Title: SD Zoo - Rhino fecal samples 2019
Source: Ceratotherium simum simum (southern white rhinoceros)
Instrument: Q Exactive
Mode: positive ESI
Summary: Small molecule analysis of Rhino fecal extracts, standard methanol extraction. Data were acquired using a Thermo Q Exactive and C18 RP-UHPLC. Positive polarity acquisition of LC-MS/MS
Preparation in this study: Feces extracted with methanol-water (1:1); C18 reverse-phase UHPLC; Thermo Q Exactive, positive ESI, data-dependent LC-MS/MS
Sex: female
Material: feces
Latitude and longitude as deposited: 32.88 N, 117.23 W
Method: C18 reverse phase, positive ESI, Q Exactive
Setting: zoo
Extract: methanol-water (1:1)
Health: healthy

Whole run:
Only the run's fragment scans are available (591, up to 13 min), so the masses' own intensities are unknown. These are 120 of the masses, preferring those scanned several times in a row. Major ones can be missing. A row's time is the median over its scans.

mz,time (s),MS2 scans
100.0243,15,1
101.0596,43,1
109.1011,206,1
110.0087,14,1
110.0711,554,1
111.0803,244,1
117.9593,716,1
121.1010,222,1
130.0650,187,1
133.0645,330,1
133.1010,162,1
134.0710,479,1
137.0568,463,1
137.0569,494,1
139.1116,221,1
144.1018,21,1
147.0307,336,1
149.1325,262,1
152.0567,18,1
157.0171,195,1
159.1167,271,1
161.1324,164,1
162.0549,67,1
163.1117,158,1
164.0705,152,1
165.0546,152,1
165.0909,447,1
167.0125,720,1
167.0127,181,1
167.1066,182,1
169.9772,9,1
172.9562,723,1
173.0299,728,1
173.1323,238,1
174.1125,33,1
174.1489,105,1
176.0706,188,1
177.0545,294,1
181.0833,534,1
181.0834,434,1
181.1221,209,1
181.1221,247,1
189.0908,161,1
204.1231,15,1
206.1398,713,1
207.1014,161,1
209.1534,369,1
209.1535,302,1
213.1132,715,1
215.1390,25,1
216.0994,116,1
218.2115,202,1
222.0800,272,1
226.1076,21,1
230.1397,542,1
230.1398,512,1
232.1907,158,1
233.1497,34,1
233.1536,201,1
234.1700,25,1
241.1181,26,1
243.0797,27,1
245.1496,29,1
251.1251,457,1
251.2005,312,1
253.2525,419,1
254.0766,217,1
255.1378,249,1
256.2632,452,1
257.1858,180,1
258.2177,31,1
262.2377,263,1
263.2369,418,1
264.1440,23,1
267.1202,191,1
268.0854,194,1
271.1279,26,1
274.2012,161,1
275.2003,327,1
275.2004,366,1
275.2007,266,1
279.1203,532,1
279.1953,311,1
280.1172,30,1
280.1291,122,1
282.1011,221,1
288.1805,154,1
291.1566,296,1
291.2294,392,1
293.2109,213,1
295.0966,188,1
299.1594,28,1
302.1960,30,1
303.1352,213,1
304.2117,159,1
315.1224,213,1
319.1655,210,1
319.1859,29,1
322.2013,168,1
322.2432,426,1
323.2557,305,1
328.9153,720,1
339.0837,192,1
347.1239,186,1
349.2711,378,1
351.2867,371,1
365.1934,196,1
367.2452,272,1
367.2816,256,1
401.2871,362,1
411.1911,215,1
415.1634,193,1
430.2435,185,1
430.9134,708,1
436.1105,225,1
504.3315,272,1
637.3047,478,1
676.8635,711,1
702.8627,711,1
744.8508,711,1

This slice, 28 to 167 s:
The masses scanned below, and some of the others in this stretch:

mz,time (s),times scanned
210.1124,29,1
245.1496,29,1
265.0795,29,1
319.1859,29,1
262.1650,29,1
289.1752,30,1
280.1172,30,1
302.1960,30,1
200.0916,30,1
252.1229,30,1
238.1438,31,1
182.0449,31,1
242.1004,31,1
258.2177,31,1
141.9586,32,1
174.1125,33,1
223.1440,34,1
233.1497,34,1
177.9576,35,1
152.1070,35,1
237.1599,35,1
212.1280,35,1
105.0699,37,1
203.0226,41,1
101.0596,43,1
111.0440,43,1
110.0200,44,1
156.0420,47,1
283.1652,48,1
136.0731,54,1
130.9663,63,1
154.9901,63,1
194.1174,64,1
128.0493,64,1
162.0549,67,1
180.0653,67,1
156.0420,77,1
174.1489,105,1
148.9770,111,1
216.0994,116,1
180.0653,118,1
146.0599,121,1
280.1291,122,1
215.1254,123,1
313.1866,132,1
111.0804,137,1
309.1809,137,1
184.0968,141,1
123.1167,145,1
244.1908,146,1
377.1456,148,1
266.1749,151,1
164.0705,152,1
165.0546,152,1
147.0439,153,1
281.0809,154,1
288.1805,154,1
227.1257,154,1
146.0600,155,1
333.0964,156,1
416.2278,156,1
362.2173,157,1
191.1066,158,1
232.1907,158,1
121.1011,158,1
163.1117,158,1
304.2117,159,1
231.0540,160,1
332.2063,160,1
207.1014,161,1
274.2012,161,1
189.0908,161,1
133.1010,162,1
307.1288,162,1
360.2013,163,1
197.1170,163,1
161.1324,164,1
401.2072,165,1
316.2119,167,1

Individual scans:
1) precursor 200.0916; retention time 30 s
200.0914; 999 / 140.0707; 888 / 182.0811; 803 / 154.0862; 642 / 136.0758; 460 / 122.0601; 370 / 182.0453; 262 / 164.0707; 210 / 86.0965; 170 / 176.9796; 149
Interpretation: Ion formula C9H14NO4+; adduct and structure open.
Annotated peaks: m/z 86.0965 C5H12N+ | m/z 122.0601 C7H8NO+ | m/z 136.0758 C8H10NO+ | m/z 140.0707 C7H10NO2+ | m/z 154.0862 C8H12NO2+ | m/z 164.0707 C9H10NO2+ | m/z 182.0811 C9H12NO3+ | m/z 200.0914 precursor

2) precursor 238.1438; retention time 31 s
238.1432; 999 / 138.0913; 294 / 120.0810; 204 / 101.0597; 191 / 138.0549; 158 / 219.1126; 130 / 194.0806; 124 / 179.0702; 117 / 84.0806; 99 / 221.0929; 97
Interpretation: Ion formula C13H20NO3+; adduct and structure open.
Possible structures for C13H19NO3 [M+H]+ (probability): 7-Angelylretronecine, CC=C(C)C(=O)OC1CCN2CC=C(CO)C12 7% | CC=C(C)C(=O)OCC1=CCC2CCC(O)N12 4% | something else 89%
Annotated peaks: m/z 84.0806 C5H10N+ | m/z 101.0597 C5H9O2+ | m/z 120.0810 C8H10N+ | m/z 138.0549 C7H8NO2+ | m/z 138.0913 C8H12NO+ | m/z 179.0702 C10H11O3+ | m/z 194.0806 C10H12NO3+ | m/z 238.1432 precursor

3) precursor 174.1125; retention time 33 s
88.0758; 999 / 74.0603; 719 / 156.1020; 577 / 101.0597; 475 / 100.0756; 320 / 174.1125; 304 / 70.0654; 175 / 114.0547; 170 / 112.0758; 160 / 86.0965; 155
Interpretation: Ion formula C8H16NO3+; adduct and structure open.
Annotated peaks: m/z 70.0654 C4H8N+ | m/z 74.0603 C3H8NO+ | m/z 86.0965 C5H12N+ | m/z 88.0758 C4H10NO+ | m/z 100.0756 C5H10NO+ | m/z 101.0597 C5H9O2+ | m/z 112.0758 C6H10NO+ | m/z 114.0547 C5H8NO2+ | m/z 156.1020 C8H14NO2+ | m/z 174.1125 precursor

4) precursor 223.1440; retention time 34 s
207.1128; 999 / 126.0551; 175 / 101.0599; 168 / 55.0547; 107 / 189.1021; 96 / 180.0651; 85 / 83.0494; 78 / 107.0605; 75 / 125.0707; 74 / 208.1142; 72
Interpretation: Ion formula C12H19N2O2+; adduct and structure open.
Annotated peaks: m/z 55.0547 C4H7+ | m/z 83.0494 C5H7O+ | m/z 101.0599 C5H9O2+ | m/z 107.0605 C6H7N2+ | m/z 125.0707 C6H9N2O+ | m/z 126.0551 C6H8NO2+ | m/z 189.1021 C11H13N2O+ | m/z 207.1128 C11H15N2O2+

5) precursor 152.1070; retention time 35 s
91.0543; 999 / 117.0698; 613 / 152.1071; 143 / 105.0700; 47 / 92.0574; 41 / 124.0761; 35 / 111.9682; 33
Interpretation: Ion formula C9H14NO+; adduct and structure open. Likely class: Benzene and substituted derivatives.
Annotated peaks: m/z 91.0543 C7H7+ | m/z 105.0700 C8H9+ | m/z 117.0698 C9H9+ | m/z 152.1071 precursor

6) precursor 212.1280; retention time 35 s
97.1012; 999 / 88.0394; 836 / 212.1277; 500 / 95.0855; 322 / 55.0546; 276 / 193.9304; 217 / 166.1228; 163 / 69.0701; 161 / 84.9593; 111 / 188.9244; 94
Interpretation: Ion formula C11H18NO3+; adduct and structure open.
Annotated peaks: m/z 55.0546 C4H7+ | m/z 69.0701 C5H9+ | m/z 88.0394 C3H6NO2+ | m/z 95.0855 C7H11+ | m/z 97.1012 C7H13+ | m/z 166.1228 C10H16NO+ | m/z 212.1277 precursor

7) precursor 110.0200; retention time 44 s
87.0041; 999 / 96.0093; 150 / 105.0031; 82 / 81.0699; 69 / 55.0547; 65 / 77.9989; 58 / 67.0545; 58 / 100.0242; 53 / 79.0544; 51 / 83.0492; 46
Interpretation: Reads as inorganic or metal-containing ion. This scan alone may not settle the call.

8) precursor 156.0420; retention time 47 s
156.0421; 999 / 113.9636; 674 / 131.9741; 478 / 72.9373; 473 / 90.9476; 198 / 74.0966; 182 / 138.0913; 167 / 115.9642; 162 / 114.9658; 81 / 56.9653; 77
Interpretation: No formula scored well. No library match.

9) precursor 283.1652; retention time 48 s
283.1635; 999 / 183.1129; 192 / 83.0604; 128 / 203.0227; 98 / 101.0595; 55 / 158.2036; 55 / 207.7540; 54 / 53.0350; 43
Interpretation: Ion formula probably C14H23N2O4+. This scan alone may not settle the call.
Annotated peaks: m/z 83.0604 C4H7N2+ | m/z 101.0595 C5H9O2+ | m/z 183.1129 C9H15N2O2+ | m/z 283.1635 precursor

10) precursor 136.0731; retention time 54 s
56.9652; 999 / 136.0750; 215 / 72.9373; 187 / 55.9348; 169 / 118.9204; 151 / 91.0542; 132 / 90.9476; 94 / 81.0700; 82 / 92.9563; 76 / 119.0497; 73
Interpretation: Reads as inorganic or metal-containing ion.

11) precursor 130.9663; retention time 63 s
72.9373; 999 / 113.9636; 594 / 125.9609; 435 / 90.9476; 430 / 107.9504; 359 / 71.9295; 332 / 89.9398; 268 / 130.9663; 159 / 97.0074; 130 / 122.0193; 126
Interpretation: Reads as inorganic or metal-containing ion.

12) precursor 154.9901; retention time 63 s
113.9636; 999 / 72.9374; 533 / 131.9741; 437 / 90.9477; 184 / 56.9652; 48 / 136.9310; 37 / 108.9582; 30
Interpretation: Reads as inorganic or metal-containing ion.

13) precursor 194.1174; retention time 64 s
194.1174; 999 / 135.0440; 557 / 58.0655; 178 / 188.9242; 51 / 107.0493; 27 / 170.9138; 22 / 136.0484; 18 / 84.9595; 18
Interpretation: Tentatively (4-carboxyphenyl)methyl-trimethylazanium, C[N+](C)(C)Cc1ccc(C(=O)O)cc1 (C11H16NO2, [M]+).
Possible structures for C11H16NO2 [M]+ (probability): (4-carboxyphenyl)methyl-trimethylazanium, C[N+](C)(C)Cc1ccc(C(=O)O)cc1 57% | (3-carboxyphenyl)methyl-trimethylazanium, C[N+](C)(C)Cc1cccc(C(=O)O)c1 6% | something else 37%
Annotated peaks: m/z 58.0655 C3H8N+ | m/z 107.0493 C7H7O+ | m/z 135.0440 C8H7O2+ | m/z 194.1174 precursor

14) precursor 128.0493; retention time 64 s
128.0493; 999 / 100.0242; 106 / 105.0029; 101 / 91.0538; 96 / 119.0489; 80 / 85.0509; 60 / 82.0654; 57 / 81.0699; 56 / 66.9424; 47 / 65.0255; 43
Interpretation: Ion formula probably C9H6N+. This ion alone may not settle the call.

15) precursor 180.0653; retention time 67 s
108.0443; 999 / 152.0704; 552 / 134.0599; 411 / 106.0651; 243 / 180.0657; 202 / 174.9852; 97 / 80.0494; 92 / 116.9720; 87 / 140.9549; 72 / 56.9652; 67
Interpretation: Ion formula C9H10NO3+; adduct and structure open.
Possible structures (probability): 2-[2-formyl-5-(hydroxymethyl)pyrrol-1-yl]propanoic acid, CC(C(=O)O)n1c(C=O)ccc1CO as [M+H-H2O]+ (in silico) 17% | CC1C(=O)OCc2ccc(C=O)n21 as [M+H]+ 4% | something else 79%
Annotated peaks: m/z 80.0494 C5H6N+ | m/z 106.0651 C7H8N+ | m/z 108.0443 C6H6NO+ | m/z 134.0599 C8H8NO+ | m/z 152.0704 C8H10NO2+ | m/z 180.0657 precursor

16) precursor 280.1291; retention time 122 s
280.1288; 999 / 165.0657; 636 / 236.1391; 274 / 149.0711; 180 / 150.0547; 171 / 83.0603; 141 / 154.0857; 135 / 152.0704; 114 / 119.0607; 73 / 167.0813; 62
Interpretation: Best formula C13H17N3O4 as [M+H]+; not identified further.
Annotated peaks: m/z 83.0603 C4H7N2+ | m/z 119.0607 C7H7N2+ | m/z 149.0711 C8H9N2O+ | m/z 150.0547 C8H8NO2+ | m/z 152.0704 C8H10NO2+ | m/z 154.0857 C8H12NO2+ | m/z 165.0657 C8H9N2O2+ | m/z 167.0813 C8H11N2O2+ | m/z 236.1391 C12H18N3O2+ | m/z 280.1288 precursor

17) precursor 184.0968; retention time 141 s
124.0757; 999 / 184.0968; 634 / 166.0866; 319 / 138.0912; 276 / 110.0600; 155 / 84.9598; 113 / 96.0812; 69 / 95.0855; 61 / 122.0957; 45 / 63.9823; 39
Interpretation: C9H14NO3+; most likely C9H13NO3 as [M+H]+. No structure assigned.
Possible structures for C9H13NO3 [M+H]+ (probability): CC1(C)OC(=O)C2C(=O)NCCC21 7% | O=C(O)CC12CCCN1C(=O)CC2 (in silico) 4% | something else 89%
Annotated peaks: m/z 95.0855 C7H11+ | m/z 96.0812 C6H10N+ | m/z 110.0600 C6H8NO+ | m/z 122.0957 C8H12N+ | m/z 124.0757 C7H10NO+ | m/z 138.0912 C8H12NO+ | m/z 166.0866 C9H12NO2+ | m/z 184.0968 precursor

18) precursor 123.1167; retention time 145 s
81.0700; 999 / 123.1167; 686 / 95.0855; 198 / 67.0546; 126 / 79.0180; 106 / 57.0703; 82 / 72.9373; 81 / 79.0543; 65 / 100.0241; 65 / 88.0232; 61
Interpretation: Ion formula C9H15+; adduct and structure open.
Annotated peaks: m/z 57.0703 C4H9+ | m/z 67.0546 C5H7+ | m/z 79.0543 C6H7+ | m/z 81.0700 C6H9+ | m/z 95.0855 C7H11+ | m/z 123.1167 precursor

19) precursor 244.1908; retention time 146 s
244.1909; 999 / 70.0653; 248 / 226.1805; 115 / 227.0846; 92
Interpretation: Ion formula C13H26NO3+; adduct and structure open.
Annotated peaks: m/z 70.0653 C4H8N+ | m/z 226.1805 C13H24NO2+ | m/z 244.1909 precursor

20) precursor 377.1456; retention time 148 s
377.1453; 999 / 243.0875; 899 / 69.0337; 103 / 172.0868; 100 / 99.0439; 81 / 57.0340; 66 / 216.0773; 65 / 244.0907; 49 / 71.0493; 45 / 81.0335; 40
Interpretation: Putatively Riboflavin (C17H20N4O6, [M+H]+): Cc1cc2nc3c(=O)[nH]c(=O)nc-3n(CC(O)C(O)C(O)CO)c2cc1C.
Annotated peaks: m/z 57.0340 C3H5O+ | m/z 69.0337 C4H5O+ | m/z 71.0493 C4H7O+ | m/z 81.0335 C5H5O+ | m/z 99.0439 C5H7O2+ | m/z 172.0868 C10H10N3+ | m/z 216.0773 C11H10N3O2+ | m/z 243.0875 C12H11N4O2+ | m/z 377.1453 precursor

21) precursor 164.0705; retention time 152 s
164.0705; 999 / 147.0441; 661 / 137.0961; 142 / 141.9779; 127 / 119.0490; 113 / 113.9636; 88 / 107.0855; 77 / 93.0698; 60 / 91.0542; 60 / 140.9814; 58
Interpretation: Ion formula C9H10NO2+; adduct and structure open.
Annotated peaks: m/z 91.0542 C7H7+ | m/z 93.0698 C7H9+ | m/z 119.0490 C8H7O+ | m/z 147.0441 C9H7O2+ | m/z 164.0705 precursor

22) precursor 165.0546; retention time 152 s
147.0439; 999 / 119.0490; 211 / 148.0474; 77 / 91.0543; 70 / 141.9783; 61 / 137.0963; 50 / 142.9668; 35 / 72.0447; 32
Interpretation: Ion formula C9H9O3+; adduct and structure open. Likely class: Cinnamic acids and derivatives.
Annotated peaks: m/z 91.0543 C7H7+ | m/z 119.0490 C8H7O+ | m/z 147.0439 C9H7O2+

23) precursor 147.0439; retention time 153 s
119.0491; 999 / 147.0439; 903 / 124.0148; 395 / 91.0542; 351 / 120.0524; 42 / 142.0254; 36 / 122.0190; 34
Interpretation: Ion formula C9H7O2+; adduct and structure open.
Annotated peaks: m/z 91.0542 C7H7+ | m/z 119.0491 C8H7O+ | m/z 147.0439 precursor

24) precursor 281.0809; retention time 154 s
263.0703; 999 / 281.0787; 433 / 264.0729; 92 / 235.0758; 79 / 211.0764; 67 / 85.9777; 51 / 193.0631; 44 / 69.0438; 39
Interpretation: C17H13O4+; most likely C17H12O4 as [M+H]+. No structure assigned.
Annotated peaks: m/z 235.0758 C16H11O2+ | m/z 263.0703 C17H11O3+ | m/z 281.0787 precursor

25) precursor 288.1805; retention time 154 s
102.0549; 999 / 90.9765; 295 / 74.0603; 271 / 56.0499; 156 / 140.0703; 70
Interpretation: C14H26NO5+; most likely C14H25NO5 as [M+H]+. No structure assigned.
Annotated peaks: m/z 56.0499 C3H6N+ | m/z 74.0603 C3H8NO+ | m/z 102.0549 C4H8NO2+ | m/z 140.0703 C7H10NO2+

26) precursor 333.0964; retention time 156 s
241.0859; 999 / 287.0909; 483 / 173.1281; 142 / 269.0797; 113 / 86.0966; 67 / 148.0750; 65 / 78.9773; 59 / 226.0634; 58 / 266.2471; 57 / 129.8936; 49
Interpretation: C17H17O7+; most likely C17H16O7 as [M+H]+. No structure assigned.
Annotated peaks: m/z 241.0859 C15H13O3+ | m/z 269.0797 C16H13O4+ | m/z 287.0909 C16H15O5+

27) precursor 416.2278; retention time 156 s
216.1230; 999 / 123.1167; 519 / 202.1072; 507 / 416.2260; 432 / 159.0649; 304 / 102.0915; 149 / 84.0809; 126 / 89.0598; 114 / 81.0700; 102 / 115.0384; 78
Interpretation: C20H34NO8+; most likely C20H33NO8 as [M+H]+. No structure assigned.
Annotated peaks: m/z 81.0700 C6H9+ | m/z 84.0809 C5H10N+ | m/z 89.0598 C4H9O2+ | m/z 102.0915 C5H12NO+ | m/z 115.0384 C5H7O3+ | m/z 123.1167 C9H15+ | m/z 159.0649 C7H11O4+ | m/z 202.1072 C9H16NO4+ | m/z 216.1230 C10H18NO4+ | m/z 416.2260 precursor

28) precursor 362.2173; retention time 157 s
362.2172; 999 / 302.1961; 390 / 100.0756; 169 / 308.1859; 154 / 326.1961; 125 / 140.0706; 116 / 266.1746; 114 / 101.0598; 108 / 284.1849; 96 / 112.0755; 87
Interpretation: C17H32NO7+; most likely C17H31NO7 as [M+H]+. No structure assigned.
Annotated peaks: m/z 100.0756 C5H10NO+ | m/z 101.0598 C5H9O2+ | m/z 112.0755 C6H10NO+ | m/z 140.0706 C7H10NO2+ | m/z 266.1746 C15H24NO3+ | m/z 284.1849 C15H26NO4+ | m/z 302.1961 C15H28NO5+ | m/z 308.1859 C17H26NO4+ | m/z 326.1961 C17H28NO5+ | m/z 362.2172 precursor

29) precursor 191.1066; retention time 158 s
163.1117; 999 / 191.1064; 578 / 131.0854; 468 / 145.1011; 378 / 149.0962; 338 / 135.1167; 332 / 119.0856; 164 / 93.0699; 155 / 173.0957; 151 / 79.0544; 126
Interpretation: Ion formula C12H15O2+; adduct and structure open.
Annotated peaks: m/z 79.0544 C6H7+ | m/z 93.0699 C7H9+ | m/z 119.0856 C9H11+ | m/z 131.0854 C10H11+ | m/z 135.1167 C10H15+ | m/z 145.1011 C11H13+ | m/z 149.0962 C10H13O+ | m/z 163.1117 C11H15O+ | m/z 173.0957 C12H13O+ | m/z 191.1064 precursor

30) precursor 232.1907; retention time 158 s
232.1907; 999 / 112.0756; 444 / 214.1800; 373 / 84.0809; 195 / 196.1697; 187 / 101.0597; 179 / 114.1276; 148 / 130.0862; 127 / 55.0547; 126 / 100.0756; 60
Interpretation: C12H26NO3+; most likely C12H25NO3 as [M+H]+. No structure assigned.
Annotated peaks: m/z 55.0547 C4H7+ | m/z 84.0809 C5H10N+ | m/z 100.0756 C5H10NO+ | m/z 101.0597 C5H9O2+ | m/z 112.0756 C6H10NO+ | m/z 114.1276 C7H16N+ | m/z 130.0862 C6H12NO2+ | m/z 196.1697 C12H22NO+ | m/z 214.1800 C12H24NO2+ | m/z 232.1907 precursor

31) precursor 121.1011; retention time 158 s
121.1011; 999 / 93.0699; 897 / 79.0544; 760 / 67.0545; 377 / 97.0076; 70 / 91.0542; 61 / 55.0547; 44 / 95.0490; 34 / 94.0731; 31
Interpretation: Ion formula C9H13+; adduct and structure open.
Annotated peaks: m/z 55.0547 C4H7+ | m/z 67.0545 C5H7+ | m/z 79.0544 C6H7+ | m/z 91.0542 C7H7+ | m/z 93.0699 C7H9+ | m/z 121.1011 precursor

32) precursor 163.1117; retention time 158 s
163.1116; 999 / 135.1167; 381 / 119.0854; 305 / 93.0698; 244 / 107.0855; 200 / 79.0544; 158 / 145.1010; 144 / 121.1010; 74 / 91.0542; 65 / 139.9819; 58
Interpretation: Ion formula C11H15O+; adduct and structure open.
Annotated peaks: m/z 79.0544 C6H7+ | m/z 91.0542 C7H7+ | m/z 93.0698 C7H9+ | m/z 107.0855 C8H11+ | m/z 119.0854 C9H11+ | m/z 121.1010 C9H13+ | m/z 135.1167 C10H15+ | m/z 145.1010 C11H13+ | m/z 163.1116 precursor

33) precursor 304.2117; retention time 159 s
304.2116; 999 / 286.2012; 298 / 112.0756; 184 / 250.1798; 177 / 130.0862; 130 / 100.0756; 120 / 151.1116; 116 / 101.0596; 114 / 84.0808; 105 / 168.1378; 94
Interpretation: C15H30NO5+; most likely C15H29NO5 as [M+H]+. No structure assigned.
Possible structures for C15H29NO5 [M+H]+ (probability): O=C(O)CCCCCCCC(O)CNCCCCC(=O)O (in silico) 11% | something else 89%
Annotated peaks: m/z 84.0808 C5H10N+ | m/z 100.0756 C5H10NO+ | m/z 101.0596 C5H9O2+ | m/z 112.0756 C6H10NO+ | m/z 130.0862 C6H12NO2+ | m/z 151.1116 C10H15O+ | m/z 168.1378 C10H18NO+ | m/z 250.1798 C15H24NO2+ | m/z 286.2012 C15H28NO4+ | m/z 304.2116 precursor

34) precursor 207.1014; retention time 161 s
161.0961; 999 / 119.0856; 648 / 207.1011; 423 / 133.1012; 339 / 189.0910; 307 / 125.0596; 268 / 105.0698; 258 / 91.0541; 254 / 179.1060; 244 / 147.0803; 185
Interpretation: Ion formula C12H15O3+; adduct and structure open.
Annotated peaks: m/z 91.0541 C7H7+ | m/z 105.0698 C8H9+ | m/z 119.0856 C9H11+ | m/z 125.0596 C7H9O2+ | m/z 133.1012 C10H13+ | m/z 147.0803 C10H11O+ | m/z 161.0961 C11H13O+ | m/z 179.1060 C11H15O2+ | m/z 189.0910 C12H13O2+ | m/z 207.1011 precursor

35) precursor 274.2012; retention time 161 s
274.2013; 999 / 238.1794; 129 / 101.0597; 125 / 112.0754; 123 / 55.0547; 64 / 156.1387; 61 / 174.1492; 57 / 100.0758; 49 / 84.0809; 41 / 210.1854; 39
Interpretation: Ion formula C14H28NO4+; adduct and structure open.
Annotated peaks: m/z 55.0547 C4H7+ | m/z 84.0809 C5H10N+ | m/z 100.0758 C5H10NO+ | m/z 101.0597 C5H9O2+ | m/z 112.0754 C6H10NO+ | m/z 156.1387 C9H18NO+ | m/z 174.1492 C9H20NO2+ | m/z 210.1854 C13H24NO+ | m/z 238.1794 C14H24NO2+ | m/z 274.2013 precursor

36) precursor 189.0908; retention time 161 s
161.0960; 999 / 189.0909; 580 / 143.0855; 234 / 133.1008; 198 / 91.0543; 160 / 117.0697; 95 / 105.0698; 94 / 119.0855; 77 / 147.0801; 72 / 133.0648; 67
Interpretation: Ion formula C12H13O2+; adduct and structure open.
Annotated peaks: m/z 91.0543 C7H7+ | m/z 105.0698 C8H9+ | m/z 117.0697 C9H9+ | m/z 119.0855 C9H11+ | m/z 133.0648 C9H9O+ | m/z 133.1008 C10H13+ | m/z 143.0855 C11H11+ | m/z 147.0801 C10H11O+ | m/z 161.0960 C11H13O+ | m/z 189.0909 precursor

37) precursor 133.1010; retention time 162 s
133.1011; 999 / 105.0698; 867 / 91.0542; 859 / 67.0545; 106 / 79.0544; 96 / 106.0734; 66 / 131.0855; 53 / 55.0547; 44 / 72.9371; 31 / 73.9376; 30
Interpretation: Ion formula C10H13+; adduct and structure open.
Annotated peaks: m/z 55.0547 C4H7+ | m/z 67.0545 C5H7+ | m/z 79.0544 C6H7+ | m/z 91.0542 C7H7+ | m/z 105.0698 C8H9+ | m/z 133.1011 precursor

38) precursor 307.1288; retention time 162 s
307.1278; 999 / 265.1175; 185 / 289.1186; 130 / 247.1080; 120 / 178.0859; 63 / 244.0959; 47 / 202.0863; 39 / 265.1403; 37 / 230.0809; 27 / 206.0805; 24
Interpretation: C15H19N2O5+; most likely C15H18N2O5 as [M+H]+. No structure assigned.
Annotated peaks: m/z 178.0859 C10H12NO2+ | m/z 202.0863 C12H12NO2+ | m/z 206.0805 C11H12NO3+ | m/z 230.0809 C13H12NO3+ | m/z 244.0959 C14H14NO3+ | m/z 247.1080 C13H15N2O3+ | m/z 265.1175 C13H17N2O4+ | m/z 289.1186 C15H17N2O4+ | m/z 307.1278 precursor

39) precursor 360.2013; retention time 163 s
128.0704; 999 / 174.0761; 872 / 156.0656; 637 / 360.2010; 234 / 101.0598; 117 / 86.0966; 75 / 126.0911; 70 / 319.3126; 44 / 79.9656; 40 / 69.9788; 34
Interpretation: Ion formula C17H30NO7+; adduct and structure open.
Annotated peaks: m/z 86.0966 C5H12N+ | m/z 101.0598 C5H9O2+ | m/z 126.0911 C7H12NO+ | m/z 128.0704 C6H10NO2+ | m/z 156.0656 C7H10NO3+ | m/z 174.0761 C7H12NO4+ | m/z 360.2010 precursor

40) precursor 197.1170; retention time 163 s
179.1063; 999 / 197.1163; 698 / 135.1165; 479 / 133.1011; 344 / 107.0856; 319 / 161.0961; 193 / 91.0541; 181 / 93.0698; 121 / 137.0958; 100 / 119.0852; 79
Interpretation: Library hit: Loliolide; C11H16O3; [M+H]+; CC1(C)CC(O)CC2(C)OC(=O)C=C12. Stereochemistry is not determined.
Annotated peaks: m/z 91.0541 C7H7+ | m/z 93.0698 C7H9+ | m/z 107.0856 C8H11+ | m/z 119.0852 C9H11+ | m/z 133.1011 C10H13+ | m/z 135.1165 C10H15+ | m/z 137.0958 C9H13O+ | m/z 161.0961 C11H13O+ | m/z 179.1063 C11H15O2+ | m/z 197.1163 precursor

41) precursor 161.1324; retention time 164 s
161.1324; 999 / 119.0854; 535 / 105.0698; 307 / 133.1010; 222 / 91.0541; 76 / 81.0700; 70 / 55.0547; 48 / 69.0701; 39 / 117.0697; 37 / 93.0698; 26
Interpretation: Ion formula C12H17+; adduct and structure open.
Annotated peaks: m/z 55.0547 C4H7+ | m/z 69.0701 C5H9+ | m/z 81.0700 C6H9+ | m/z 91.0541 C7H7+ | m/z 93.0698 C7H9+ | m/z 105.0698 C8H9+ | m/z 117.0697 C9H9+ | m/z 119.0854 C9H11+ | m/z 133.1010 C10H13+ | m/z 161.1324 precursor

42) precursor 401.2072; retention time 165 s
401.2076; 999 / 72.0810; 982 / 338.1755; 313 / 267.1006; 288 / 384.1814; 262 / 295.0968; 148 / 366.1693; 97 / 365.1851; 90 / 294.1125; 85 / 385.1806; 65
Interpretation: C22H29N2O5+; most likely C22H28N2O5 as [M+H]+. No structure assigned.
Annotated peaks: m/z 72.0810 C4H10N+ | m/z 267.1006 C17H15O3+ | m/z 338.1755 C21H24NO3+ | m/z 365.1851 C22H25N2O3+ | m/z 366.1693 C22H24NO4+ | m/z 384.1814 C22H26NO5+ | m/z 401.2076 precursor

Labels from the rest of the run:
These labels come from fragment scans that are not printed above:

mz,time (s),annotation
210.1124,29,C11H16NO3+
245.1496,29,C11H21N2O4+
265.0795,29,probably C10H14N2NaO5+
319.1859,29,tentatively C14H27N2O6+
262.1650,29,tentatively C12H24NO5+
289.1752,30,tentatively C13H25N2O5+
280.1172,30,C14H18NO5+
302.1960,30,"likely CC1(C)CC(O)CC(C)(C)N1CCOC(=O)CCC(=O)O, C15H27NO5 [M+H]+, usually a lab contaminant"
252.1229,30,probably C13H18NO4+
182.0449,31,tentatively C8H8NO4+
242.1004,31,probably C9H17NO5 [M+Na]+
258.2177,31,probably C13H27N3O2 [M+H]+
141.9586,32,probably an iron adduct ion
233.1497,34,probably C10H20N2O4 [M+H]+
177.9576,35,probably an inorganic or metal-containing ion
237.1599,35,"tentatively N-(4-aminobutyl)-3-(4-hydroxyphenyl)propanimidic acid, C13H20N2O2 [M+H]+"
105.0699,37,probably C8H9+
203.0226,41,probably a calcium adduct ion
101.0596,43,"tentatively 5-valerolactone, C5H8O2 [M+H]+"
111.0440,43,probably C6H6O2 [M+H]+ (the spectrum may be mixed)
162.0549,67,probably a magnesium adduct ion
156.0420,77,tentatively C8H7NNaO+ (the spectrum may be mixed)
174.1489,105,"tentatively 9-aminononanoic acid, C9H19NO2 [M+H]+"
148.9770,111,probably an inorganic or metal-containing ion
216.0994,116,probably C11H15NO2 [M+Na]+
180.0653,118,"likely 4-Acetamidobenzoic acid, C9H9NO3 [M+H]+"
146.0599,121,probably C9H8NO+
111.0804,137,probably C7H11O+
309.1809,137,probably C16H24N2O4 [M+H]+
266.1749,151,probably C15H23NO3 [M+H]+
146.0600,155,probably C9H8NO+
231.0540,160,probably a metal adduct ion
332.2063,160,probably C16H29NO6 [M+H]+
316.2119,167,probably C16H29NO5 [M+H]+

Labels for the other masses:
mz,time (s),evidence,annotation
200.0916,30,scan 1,C9H14NO4+
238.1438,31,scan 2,C13H20NO3+
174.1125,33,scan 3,C8H16NO3+
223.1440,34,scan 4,C12H19N2O2+
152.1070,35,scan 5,C9H14NO+
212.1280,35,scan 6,C11H18NO3+
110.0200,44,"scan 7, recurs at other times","probably an inorganic or metal-containing ion (perhaps background, or a peak's tail)"
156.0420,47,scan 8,unlabelled
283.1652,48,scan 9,tentatively C14H23N2O4+
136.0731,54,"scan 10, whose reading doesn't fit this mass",unlabelled
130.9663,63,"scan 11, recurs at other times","probably an inorganic or metal-containing ion (perhaps background, or a peak's tail)"
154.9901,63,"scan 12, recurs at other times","probably an inorganic or metal-containing ion (perhaps background, or a peak's tail)"
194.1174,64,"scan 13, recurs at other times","tentatively (4-carboxyphenyl)methyl-trimethylazanium, C11H16NO2 [M]+, usually a lab contaminant (perhaps background, or a peak's tail)"
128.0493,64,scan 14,tentatively C9H6N+
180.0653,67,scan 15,C9H10NO3+
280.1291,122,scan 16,probably C13H17N3O4 [M+H]+
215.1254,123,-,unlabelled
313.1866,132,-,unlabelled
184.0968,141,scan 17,probably C9H13NO3 [M+H]+
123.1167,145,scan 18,C9H15+
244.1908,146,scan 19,C13H26NO3+
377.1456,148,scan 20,"putatively Riboflavin, C17H20N4O6 [M+H]+"
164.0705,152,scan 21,C9H10NO2+
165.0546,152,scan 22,C9H9O3+
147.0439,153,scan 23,C9H7O2+
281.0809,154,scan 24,probably C17H12O4 [M+H]+
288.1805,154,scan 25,probably C14H25NO5 [M+H]+
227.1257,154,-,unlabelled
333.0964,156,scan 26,probably C17H16O7 [M+H]+
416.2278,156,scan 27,probably C20H33NO8 [M+H]+
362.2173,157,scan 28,probably C17H31NO7 [M+H]+
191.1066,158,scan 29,C12H15O2+
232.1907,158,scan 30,probably C12H25NO3 [M+H]+
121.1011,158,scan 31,C9H13+
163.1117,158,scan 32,C11H15O+
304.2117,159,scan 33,probably C15H29NO5 [M+H]+
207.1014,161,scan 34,C12H15O3+
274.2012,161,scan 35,C14H28NO4+
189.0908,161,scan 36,C12H13O2+
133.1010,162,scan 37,C10H13+
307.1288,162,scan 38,probably C15H18N2O5 [M+H]+
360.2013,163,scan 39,C17H30NO7+
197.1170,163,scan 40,"putatively Loliolide, C11H16O3 [M+H]+"
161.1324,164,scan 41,C12H17+
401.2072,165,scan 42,probably C22H28N2O5 [M+H]+